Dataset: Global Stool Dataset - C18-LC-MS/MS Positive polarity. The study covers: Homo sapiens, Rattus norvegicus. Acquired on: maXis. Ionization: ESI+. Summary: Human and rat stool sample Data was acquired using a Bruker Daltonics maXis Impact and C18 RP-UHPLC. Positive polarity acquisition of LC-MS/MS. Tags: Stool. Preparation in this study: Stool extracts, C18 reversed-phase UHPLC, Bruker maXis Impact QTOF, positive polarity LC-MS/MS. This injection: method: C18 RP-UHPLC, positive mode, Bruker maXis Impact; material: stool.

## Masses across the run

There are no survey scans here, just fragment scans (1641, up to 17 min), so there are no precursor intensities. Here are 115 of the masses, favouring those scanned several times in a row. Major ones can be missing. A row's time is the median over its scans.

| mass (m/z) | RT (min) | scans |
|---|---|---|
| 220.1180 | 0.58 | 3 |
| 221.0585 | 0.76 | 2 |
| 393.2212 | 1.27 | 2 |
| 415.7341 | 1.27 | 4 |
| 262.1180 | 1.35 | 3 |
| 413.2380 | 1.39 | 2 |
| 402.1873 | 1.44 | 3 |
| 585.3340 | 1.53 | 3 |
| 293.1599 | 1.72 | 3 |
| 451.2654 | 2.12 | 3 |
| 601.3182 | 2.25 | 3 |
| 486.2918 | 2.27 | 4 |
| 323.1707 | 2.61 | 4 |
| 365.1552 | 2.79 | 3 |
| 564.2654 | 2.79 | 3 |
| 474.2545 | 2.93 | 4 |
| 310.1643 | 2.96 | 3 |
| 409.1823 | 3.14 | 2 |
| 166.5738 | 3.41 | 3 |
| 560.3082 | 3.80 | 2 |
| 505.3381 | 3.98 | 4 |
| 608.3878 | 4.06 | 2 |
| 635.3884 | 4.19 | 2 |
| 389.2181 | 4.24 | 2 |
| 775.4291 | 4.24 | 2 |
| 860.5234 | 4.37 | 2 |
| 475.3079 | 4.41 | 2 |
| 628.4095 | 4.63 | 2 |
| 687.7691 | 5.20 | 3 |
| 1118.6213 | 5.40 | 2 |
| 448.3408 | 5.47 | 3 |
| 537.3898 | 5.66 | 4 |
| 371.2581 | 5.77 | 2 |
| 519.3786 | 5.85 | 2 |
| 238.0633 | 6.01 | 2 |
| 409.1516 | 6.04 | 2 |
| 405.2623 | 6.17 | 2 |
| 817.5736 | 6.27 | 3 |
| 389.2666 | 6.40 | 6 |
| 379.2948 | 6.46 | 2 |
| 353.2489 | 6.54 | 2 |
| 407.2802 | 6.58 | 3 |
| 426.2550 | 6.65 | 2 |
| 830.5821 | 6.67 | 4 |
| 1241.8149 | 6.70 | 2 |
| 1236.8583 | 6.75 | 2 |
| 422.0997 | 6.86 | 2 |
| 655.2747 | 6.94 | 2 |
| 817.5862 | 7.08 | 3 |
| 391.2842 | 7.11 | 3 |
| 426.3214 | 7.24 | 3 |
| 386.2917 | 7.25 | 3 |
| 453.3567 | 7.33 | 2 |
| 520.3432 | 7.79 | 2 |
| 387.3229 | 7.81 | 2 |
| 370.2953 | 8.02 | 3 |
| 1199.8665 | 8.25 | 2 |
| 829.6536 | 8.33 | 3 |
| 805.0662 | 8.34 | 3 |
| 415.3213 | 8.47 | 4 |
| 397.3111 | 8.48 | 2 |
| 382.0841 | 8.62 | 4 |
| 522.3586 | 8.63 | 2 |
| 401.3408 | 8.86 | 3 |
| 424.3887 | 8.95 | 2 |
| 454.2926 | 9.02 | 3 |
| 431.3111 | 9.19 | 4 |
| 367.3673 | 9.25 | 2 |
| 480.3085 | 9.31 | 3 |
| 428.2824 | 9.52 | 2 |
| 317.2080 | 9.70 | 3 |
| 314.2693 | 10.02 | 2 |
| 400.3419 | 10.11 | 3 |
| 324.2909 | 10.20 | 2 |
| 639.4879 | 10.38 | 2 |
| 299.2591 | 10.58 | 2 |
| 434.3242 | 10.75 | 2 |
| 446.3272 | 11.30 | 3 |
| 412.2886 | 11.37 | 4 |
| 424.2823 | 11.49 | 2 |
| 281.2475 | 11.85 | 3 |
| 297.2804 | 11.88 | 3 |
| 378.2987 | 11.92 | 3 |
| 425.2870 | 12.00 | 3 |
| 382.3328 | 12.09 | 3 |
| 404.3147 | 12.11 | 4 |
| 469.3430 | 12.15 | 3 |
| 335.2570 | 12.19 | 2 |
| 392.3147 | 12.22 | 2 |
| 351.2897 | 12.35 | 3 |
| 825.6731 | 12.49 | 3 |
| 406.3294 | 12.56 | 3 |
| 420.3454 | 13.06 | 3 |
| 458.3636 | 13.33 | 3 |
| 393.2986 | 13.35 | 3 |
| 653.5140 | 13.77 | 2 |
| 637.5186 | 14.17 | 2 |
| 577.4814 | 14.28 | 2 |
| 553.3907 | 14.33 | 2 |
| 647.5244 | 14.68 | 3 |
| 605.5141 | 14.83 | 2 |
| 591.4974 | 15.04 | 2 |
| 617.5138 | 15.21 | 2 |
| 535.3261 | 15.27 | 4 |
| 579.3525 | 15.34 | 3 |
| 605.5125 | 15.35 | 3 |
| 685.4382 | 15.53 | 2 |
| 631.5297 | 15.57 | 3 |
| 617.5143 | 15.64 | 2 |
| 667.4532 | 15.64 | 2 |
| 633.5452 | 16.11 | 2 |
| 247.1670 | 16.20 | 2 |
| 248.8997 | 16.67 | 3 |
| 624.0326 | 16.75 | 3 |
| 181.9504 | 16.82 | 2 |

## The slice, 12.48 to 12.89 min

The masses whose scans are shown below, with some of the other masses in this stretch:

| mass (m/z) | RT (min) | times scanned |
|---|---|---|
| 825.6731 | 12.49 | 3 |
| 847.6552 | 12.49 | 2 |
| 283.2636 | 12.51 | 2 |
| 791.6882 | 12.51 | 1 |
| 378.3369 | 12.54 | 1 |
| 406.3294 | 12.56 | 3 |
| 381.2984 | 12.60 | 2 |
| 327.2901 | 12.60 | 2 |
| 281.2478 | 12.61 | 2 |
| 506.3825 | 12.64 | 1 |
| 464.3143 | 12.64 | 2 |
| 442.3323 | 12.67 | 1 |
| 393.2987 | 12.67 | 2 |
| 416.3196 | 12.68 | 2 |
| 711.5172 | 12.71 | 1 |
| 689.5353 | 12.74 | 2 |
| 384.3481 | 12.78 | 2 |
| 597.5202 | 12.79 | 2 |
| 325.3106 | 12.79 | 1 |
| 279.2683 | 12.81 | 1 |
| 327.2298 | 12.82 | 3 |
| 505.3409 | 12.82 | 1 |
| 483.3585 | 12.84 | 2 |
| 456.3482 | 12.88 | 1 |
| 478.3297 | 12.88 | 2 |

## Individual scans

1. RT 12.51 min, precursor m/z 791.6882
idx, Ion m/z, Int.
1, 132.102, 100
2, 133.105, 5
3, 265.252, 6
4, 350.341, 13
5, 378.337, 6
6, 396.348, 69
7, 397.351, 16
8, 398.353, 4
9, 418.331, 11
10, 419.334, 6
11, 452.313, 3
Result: Composition C48H91N2O6+; not identified further. Likely class: Carboxylic acids and derivatives.
Peaks:
418.331 = C26H44NO3+
396.348 = C24H46NO3+
378.337 = C24H44NO2+
350.341 = C23H44NO+
265.252 = C18H33O+
132.102 = C6H14NO2+

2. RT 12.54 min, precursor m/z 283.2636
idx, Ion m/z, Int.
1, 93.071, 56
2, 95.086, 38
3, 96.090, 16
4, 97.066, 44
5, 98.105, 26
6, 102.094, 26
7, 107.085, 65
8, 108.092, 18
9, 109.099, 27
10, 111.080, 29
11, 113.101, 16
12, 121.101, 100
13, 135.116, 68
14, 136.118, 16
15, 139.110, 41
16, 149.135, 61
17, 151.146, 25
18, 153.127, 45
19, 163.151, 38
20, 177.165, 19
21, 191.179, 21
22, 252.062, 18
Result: Composition C18H35O2+; not identified further. This scan alone may not settle the call. Some main peaks are unassigned, so the spectrum may be mixed.

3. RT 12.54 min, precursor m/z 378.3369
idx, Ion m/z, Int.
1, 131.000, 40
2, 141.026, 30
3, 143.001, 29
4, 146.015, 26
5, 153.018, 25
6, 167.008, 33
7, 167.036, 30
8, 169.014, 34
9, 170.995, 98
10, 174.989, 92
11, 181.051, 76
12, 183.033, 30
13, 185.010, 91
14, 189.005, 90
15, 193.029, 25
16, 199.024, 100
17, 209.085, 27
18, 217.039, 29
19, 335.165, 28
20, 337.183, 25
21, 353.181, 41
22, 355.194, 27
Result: Best ion formula, uncertain: C24H44NO2+. Another ion of the same compound would help confirm this. Some main peaks are unassigned, so the spectrum may be mixed.

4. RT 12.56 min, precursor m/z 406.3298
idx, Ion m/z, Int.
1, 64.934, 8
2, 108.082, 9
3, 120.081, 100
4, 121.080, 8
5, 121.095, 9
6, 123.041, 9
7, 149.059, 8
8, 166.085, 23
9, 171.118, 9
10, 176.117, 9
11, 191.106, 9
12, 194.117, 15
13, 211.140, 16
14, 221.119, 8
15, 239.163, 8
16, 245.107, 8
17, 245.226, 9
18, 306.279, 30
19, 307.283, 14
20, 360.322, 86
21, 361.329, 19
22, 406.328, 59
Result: Best ion formula, uncertain: C25H44NO3+. This scan alone may not settle the call.
Peaks:
406.328 = C25H44NO3+ (precursor)
360.322 = C24H42NO+
306.279 = C20H36NO+
245.226 = C18H29+
239.163 = C14H23O3+
221.119 = C13H17O3+
194.117 = C11H16NO2+
191.106 = C12H15O2+
171.118 = C13H15+
166.085 = C9H12NO2+
149.059 = C9H9O2+
120.081 = C8H10N+

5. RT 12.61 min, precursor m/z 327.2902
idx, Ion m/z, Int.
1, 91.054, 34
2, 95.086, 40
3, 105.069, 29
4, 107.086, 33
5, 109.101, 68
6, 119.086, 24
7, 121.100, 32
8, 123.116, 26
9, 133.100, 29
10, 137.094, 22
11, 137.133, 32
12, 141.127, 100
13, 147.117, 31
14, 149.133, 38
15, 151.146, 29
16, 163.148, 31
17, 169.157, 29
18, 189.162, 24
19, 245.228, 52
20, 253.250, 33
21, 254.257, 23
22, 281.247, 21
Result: C20H39O3+; most likely C20H38O3 as [M+H]+. No structure assigned. This scan alone may not settle the call.
Peaks:
281.247 = C18H33O2+
253.250 = C17H33O+
163.148 = C12H19+
149.133 = C11H17+
147.117 = C11H15+
141.127 = C9H17O+
137.133 = C10H17+
133.100 = C10H13+
123.116 = C9H15+
121.100 = C9H13+
119.086 = C9H11+
109.101 = C8H13+
107.086 = C8H11+
105.069 = C8H9+
95.086 = C7H11+
91.054 = C7H7+

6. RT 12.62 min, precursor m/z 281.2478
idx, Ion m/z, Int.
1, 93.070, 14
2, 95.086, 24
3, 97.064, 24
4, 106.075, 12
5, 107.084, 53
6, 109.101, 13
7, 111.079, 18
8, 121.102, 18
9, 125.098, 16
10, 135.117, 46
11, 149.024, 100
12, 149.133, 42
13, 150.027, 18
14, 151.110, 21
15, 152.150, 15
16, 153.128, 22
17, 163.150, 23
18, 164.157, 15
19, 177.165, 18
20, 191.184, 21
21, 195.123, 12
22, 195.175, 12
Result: Best ion formula, uncertain: C18H33O2+. Some main peaks are unassigned, so the spectrum may be mixed.

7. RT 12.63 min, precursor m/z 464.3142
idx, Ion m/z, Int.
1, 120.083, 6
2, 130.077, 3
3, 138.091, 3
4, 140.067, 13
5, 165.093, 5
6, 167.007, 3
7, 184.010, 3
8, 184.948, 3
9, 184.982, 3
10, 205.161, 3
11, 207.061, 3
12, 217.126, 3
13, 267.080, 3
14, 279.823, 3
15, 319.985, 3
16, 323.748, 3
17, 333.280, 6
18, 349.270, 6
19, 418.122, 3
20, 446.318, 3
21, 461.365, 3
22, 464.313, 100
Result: Best ion formula, uncertain: C28H43NNaO3+. Another ion of the same compound would help confirm this.

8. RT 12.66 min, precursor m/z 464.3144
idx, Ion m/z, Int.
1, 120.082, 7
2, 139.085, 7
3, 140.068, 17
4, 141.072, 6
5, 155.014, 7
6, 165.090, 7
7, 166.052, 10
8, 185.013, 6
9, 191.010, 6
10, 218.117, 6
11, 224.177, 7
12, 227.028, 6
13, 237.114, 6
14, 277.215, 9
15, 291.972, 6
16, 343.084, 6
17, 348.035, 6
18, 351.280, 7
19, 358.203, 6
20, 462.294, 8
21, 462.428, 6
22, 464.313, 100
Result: Best ion formula, uncertain: C28H43NNaO3+. Another ion of the same compound would help confirm this.

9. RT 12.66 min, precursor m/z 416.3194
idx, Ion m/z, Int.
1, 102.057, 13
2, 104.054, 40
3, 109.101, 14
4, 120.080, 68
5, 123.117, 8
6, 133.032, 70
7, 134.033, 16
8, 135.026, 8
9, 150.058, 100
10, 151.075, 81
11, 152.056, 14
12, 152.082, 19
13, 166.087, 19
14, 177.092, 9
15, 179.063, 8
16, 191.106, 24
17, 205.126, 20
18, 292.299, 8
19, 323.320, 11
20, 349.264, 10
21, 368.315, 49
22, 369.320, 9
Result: Likely N-Stearoyl Methionine, CCCCCCCCCCCCCCCCCC(=O)NC(CCSC)C(=O)O or a close isomer (C23H45NO3S, [M+H]+). Likely class: Carboxylic acids and derivatives.
Peaks:
368.315 = C22H42NO3+
292.299 = C20H38N+
205.126 = C10H21O2S+
191.106 = C12H15O2+
177.092 = C11H13O2+
166.087 = C9H12NO2+
151.075 = C9H11O2+
150.058 = C5H12NO2S+
135.026 = C8H7S+
133.032 = C5H9O2S+
123.117 = C9H15+
120.080 = C8H10N+
109.101 = C8H13+
104.054 = C4H10NS+

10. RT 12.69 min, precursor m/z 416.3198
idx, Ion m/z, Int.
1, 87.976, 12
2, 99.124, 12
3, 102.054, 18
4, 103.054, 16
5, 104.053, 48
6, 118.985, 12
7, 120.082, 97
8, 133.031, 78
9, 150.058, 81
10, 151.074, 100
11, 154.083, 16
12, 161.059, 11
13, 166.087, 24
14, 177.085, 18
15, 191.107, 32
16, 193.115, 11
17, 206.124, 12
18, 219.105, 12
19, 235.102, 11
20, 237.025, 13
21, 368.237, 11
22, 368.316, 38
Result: Likely N-Stearoyl Methionine, CCCCCCCCCCCCCCCCCC(=O)NC(CCSC)C(=O)O or a close isomer (C23H45NO3S, [M+H]+). Likely class: Carboxylic acids and derivatives.
Peaks:
368.316 = C22H42NO3+
219.105 = C10H19O3S+
191.107 = C12H15O2+
166.087 = C9H12NO2+
151.074 = C9H11O2+
150.058 = C5H12NO2S+
133.031 = C5H9O2S+
120.082 = C8H10N+
104.053 = C4H10NS+
103.054 = C8H7+
102.054 = C4H8NO2+

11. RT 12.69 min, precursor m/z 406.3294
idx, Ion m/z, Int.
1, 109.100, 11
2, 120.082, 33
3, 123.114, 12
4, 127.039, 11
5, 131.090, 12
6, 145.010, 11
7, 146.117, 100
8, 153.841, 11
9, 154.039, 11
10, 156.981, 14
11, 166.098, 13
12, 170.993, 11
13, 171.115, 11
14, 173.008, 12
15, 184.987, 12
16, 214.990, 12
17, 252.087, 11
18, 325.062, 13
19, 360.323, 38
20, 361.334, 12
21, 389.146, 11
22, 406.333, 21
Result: Best ion formula, uncertain: C25H44NO3+. This scan alone may not settle the call. Some main peaks are unassigned, so the spectrum may be mixed.

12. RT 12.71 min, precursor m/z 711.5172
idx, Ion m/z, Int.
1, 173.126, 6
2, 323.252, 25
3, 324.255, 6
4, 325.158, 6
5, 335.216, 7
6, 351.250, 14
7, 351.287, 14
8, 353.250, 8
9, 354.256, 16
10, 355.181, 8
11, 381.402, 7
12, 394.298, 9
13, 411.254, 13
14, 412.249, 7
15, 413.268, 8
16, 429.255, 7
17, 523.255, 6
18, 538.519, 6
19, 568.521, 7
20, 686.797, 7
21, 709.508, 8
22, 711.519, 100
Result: Best ion formula, uncertain: C42H72NaO7+. Another ion of the same compound would help confirm this.

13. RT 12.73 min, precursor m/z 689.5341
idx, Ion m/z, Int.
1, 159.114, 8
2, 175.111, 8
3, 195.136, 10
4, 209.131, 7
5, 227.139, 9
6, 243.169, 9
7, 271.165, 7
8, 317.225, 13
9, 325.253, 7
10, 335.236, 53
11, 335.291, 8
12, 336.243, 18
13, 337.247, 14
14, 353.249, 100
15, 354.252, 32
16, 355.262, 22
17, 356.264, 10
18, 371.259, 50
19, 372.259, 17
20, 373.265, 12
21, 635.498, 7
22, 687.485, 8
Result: Best ion formula, uncertain: C42H73O7+. Likely class: Steroids and steroid derivatives.
Peaks:
635.498 = C42H67O4+
371.259 = C24H35O3+
355.262 = C24H35O2+
353.249 = C24H33O2+
335.291 = C22H39O2+
335.236 = C24H31O+
325.253 = C23H33O+
317.225 = C24H29+
209.131 = C16H17+
195.136 = C12H19O2+
175.111 = C12H15O+

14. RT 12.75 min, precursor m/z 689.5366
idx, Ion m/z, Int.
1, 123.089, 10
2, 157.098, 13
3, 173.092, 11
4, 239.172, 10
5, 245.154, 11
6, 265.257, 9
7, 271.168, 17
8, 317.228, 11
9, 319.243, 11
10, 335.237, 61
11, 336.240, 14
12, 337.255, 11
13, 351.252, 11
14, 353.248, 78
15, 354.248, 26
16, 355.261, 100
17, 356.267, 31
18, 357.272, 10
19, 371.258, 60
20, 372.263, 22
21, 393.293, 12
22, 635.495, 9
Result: Best ion formula, uncertain: C42H73O7+. Likely class: Steroids and steroid derivatives.
Peaks:
371.258 = C24H35O3+
355.261 = C24H35O2+
353.248 = C24H33O2+
351.252 = C21H35O4+
335.237 = C24H31O+
319.243 = C24H31+
317.228 = C24H29+
271.168 = C18H23O2+
245.154 = C16H21O2+

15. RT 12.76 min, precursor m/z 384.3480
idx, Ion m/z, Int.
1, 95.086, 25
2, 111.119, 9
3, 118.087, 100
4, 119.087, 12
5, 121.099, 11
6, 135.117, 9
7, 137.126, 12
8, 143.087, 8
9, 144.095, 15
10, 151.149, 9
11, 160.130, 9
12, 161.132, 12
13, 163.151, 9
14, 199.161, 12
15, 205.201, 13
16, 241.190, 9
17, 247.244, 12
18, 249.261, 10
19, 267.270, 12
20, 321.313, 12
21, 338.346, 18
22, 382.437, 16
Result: Composition C23H46NO3+; not identified further. Likely class: Carboxylic acids and derivatives.
Peaks:
321.313 = C22H41O+
267.270 = C18H35O+
161.132 = C12H17+
151.149 = C11H19+
135.117 = C10H15+
118.087 = C5H12NO2+
95.086 = C7H11+

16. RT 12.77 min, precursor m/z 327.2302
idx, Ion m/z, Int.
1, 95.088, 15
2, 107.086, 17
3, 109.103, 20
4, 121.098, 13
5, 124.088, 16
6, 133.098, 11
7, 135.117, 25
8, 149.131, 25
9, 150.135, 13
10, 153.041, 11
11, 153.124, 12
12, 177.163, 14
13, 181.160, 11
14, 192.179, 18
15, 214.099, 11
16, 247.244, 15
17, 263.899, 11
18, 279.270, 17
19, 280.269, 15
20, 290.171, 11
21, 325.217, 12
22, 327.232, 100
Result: Best ion formula, uncertain: C20H32NaO2+. This scan alone may not settle the call.

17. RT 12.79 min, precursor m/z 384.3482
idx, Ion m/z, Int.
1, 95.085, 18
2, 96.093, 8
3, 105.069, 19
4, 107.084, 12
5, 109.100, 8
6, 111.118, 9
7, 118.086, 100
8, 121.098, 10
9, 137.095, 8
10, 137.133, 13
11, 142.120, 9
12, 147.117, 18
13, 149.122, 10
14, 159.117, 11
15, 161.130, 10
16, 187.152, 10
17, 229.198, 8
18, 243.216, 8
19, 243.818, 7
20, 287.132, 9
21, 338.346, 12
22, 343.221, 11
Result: Composition C23H46NO3+; not identified further. Likely class: Carboxylic acids and derivatives.
Candidates for C23H45NO3 [M+H]+, with the chance of each:
N-Stearoyl valine, CCCCCCCCCCCCCCCCCC(=O)NC(C(=O)O)C(C)C (0.09)
2-(octadecanoylamino)pentanoic acid, CCCCCCCCCCCCCCCCCC(=O)NC(CCC)C(=O)O (0.07)
not listed (0.84)
Peaks:
159.117 = C12H15+
147.117 = C11H15+
137.133 = C10H17+
137.095 = C9H13O+
118.086 = C5H12NO2+
109.100 = C8H13+
107.084 = C8H11+
105.069 = C8H9+
95.085 = C7H11+

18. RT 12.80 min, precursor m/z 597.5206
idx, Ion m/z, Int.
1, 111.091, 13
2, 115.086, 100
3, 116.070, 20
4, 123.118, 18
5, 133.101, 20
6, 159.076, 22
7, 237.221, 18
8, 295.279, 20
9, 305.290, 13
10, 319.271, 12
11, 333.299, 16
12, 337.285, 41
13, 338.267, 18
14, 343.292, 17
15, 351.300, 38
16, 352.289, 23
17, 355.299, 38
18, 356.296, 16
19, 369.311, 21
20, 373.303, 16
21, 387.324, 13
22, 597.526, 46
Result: C35H69N2O5+; most likely C35H68N2O5 as [M+H]+. No structure assigned. Likely class: Carboxylic acids and derivatives.
Candidates for C35H68N2O5 [M+H]+, with the chance of each:
CCCCCCCCCCCCCCC(=O)OC(CCCCCCC)CCCCCCC(=O)NC(CCCN)C(=O)O (0.20)
NAOrn 14:0/16:0, CCCCCCCCCCCCCC(=O)OC(CCCCCCCC)CCCCCCC(=O)NC(CCCN)C(=O)O (0.05)
5-amino-2-(9-undecanoyloxynonadecanoylamino)pentanoic acid, CCCCCCCCCCC(=O)OC(CCCCCCCCCC)CCCCCCCC(=O)NC(CCCN)C(=O)O (0.04)
5-amino-2-(9-decanoyloxyicosanoylamino)pentanoic acid, CCCCCCCCCCCC(CCCCCCCC(=O)NC(CCCN)C(=O)O)OC(=O)CCCCCCCCC (0.04)
not listed (0.67)
Peaks:
597.526 = C35H69N2O5+ (precursor)
387.324 = C21H43N2O4+
373.303 = C20H41N2O4+
369.311 = C21H41N2O3+
351.300 = C21H39N2O2+
338.267 = C20H36NO3+
337.285 = C20H37N2O2+
333.299 = C19H41O4+
237.221 = C16H29O+
159.076 = C6H11N2O3+
133.101 = C10H13+
123.118 = C9H15+
116.070 = C5H10NO2+
115.086 = C5H11N2O+
111.091 = C6H11N2+

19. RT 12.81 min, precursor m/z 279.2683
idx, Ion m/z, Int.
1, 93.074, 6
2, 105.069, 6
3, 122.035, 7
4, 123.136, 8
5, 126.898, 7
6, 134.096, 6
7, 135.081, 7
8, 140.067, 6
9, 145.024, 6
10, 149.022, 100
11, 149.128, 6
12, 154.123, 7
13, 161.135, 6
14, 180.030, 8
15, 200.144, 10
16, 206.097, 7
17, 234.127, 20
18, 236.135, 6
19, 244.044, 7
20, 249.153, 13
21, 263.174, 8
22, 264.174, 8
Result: Not annotated.

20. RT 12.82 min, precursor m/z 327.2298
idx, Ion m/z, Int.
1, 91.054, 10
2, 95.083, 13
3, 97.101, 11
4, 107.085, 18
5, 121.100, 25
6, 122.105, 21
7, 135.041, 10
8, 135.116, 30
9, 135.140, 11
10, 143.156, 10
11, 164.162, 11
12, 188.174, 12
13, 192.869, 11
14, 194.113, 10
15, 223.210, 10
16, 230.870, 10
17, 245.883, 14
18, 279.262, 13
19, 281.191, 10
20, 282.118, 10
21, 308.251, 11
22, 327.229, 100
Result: Best ion formula, uncertain: C20H32NaO2+. This scan alone may not settle the call.

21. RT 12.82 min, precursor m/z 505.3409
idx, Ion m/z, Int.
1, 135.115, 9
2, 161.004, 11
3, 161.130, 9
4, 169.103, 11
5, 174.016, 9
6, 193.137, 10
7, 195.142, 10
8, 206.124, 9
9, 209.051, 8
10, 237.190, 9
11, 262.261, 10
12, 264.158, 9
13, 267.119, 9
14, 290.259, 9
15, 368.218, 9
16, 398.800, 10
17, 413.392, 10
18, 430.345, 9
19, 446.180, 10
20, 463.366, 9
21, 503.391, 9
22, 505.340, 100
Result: Composition C30H46N2NaO3+; not identified further. Another ion of the same compound would help confirm this.

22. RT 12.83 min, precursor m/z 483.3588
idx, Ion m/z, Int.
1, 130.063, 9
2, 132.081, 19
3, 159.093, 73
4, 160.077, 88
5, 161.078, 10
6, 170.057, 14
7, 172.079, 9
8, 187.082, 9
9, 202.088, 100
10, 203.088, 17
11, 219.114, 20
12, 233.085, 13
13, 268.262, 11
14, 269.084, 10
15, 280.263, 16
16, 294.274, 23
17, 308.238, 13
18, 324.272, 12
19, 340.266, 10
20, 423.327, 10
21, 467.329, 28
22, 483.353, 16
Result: C30H47N2O3+; most likely C30H46N2O3 as [M+H]+. No structure assigned.
Peaks:
483.353 = C30H47N2O3+ (precursor)
467.329 = C29H43N2O3+
423.327 = C29H43O2+
340.266 = C23H34NO+
308.238 = C22H30N+
280.263 = C18H34NO+
268.262 = C17H34NO+
219.114 = C12H15N2O2+
202.088 = C12H12NO2+
160.077 = C10H10NO+
159.093 = C10H11N2+
132.081 = C9H10N+

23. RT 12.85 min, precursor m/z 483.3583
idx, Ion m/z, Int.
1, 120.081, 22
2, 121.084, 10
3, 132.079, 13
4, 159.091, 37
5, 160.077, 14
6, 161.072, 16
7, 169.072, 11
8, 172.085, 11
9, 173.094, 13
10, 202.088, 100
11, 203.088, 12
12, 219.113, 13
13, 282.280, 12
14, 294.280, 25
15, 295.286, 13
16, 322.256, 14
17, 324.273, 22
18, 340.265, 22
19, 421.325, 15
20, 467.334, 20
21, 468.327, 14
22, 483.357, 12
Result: C30H47N2O3+; most likely C30H46N2O3 as [M+H]+. No structure assigned. Likely class: Carboxylic acids and derivatives.
Peaks:
483.357 = C30H47N2O3+ (precursor)
421.325 = C28H41N2O+
340.265 = C23H34NO+
294.280 = C19H36NO+
282.280 = C18H36NO+
219.113 = C12H15N2O2+
202.088 = C12H12NO2+
161.072 = C9H9N2O+
160.077 = C10H10NO+
159.091 = C10H11N2+
132.079 = C9H10N+
120.081 = C8H10N+

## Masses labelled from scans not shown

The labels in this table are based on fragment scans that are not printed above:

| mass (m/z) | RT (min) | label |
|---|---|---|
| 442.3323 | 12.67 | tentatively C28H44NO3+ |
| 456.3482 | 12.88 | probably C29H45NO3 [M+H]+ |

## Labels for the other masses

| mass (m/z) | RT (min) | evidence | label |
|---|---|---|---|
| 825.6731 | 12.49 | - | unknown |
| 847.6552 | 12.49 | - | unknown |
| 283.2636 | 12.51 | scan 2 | probably C18H35O2+ (the spectrum may be mixed) |
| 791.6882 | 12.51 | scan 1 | C48H91N2O6+ |
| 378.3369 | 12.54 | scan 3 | tentatively C24H44NO2+ (the spectrum may be mixed) |
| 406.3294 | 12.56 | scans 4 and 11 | tentatively C25H44NO3+ |
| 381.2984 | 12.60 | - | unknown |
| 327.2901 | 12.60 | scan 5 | probably C20H38O3 [M+H]+ |
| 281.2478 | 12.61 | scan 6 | tentatively C18H33O2+ (the spectrum may be mixed) |
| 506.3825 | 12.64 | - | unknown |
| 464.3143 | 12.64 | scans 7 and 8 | tentatively C28H43NNaO3+ |
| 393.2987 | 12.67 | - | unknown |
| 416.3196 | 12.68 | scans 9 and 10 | likely N-Stearoyl Methionine or an isomer, C23H45NO3S [M+H]+ |
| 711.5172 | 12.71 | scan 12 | tentatively C42H72NaO7+ |
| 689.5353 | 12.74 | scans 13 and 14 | tentatively C42H73O7+ |
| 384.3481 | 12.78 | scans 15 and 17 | C23H46NO3+ |
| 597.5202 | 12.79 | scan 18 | probably C35H68N2O5 [M+H]+ |
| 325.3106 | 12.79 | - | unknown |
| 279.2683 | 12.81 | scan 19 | unknown |
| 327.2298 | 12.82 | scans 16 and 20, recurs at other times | tentatively C20H32NaO2+ (perhaps background, or a peak's tail) |
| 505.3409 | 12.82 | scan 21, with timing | probably [M+Na]+ of the molecule that gives 483.3585 (C30H46N2O3) |
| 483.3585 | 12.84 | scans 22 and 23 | probably C30H46N2O3 [M+H]+ |
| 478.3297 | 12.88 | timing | probably [M+Na]+ of the molecule that gives 456.3482 (C29H45NO3) |

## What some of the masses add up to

- At 12.84 min, 2 masses probably come from one molecule, C30H46N2O3: 483.3585 [M+H]+ and 505.3409 [M+Na]+.
- At 12.88 min, 2 masses probably come from one molecule, C29H45NO3: 456.3482 [M+H]+ and 478.3297 [M+Na]+.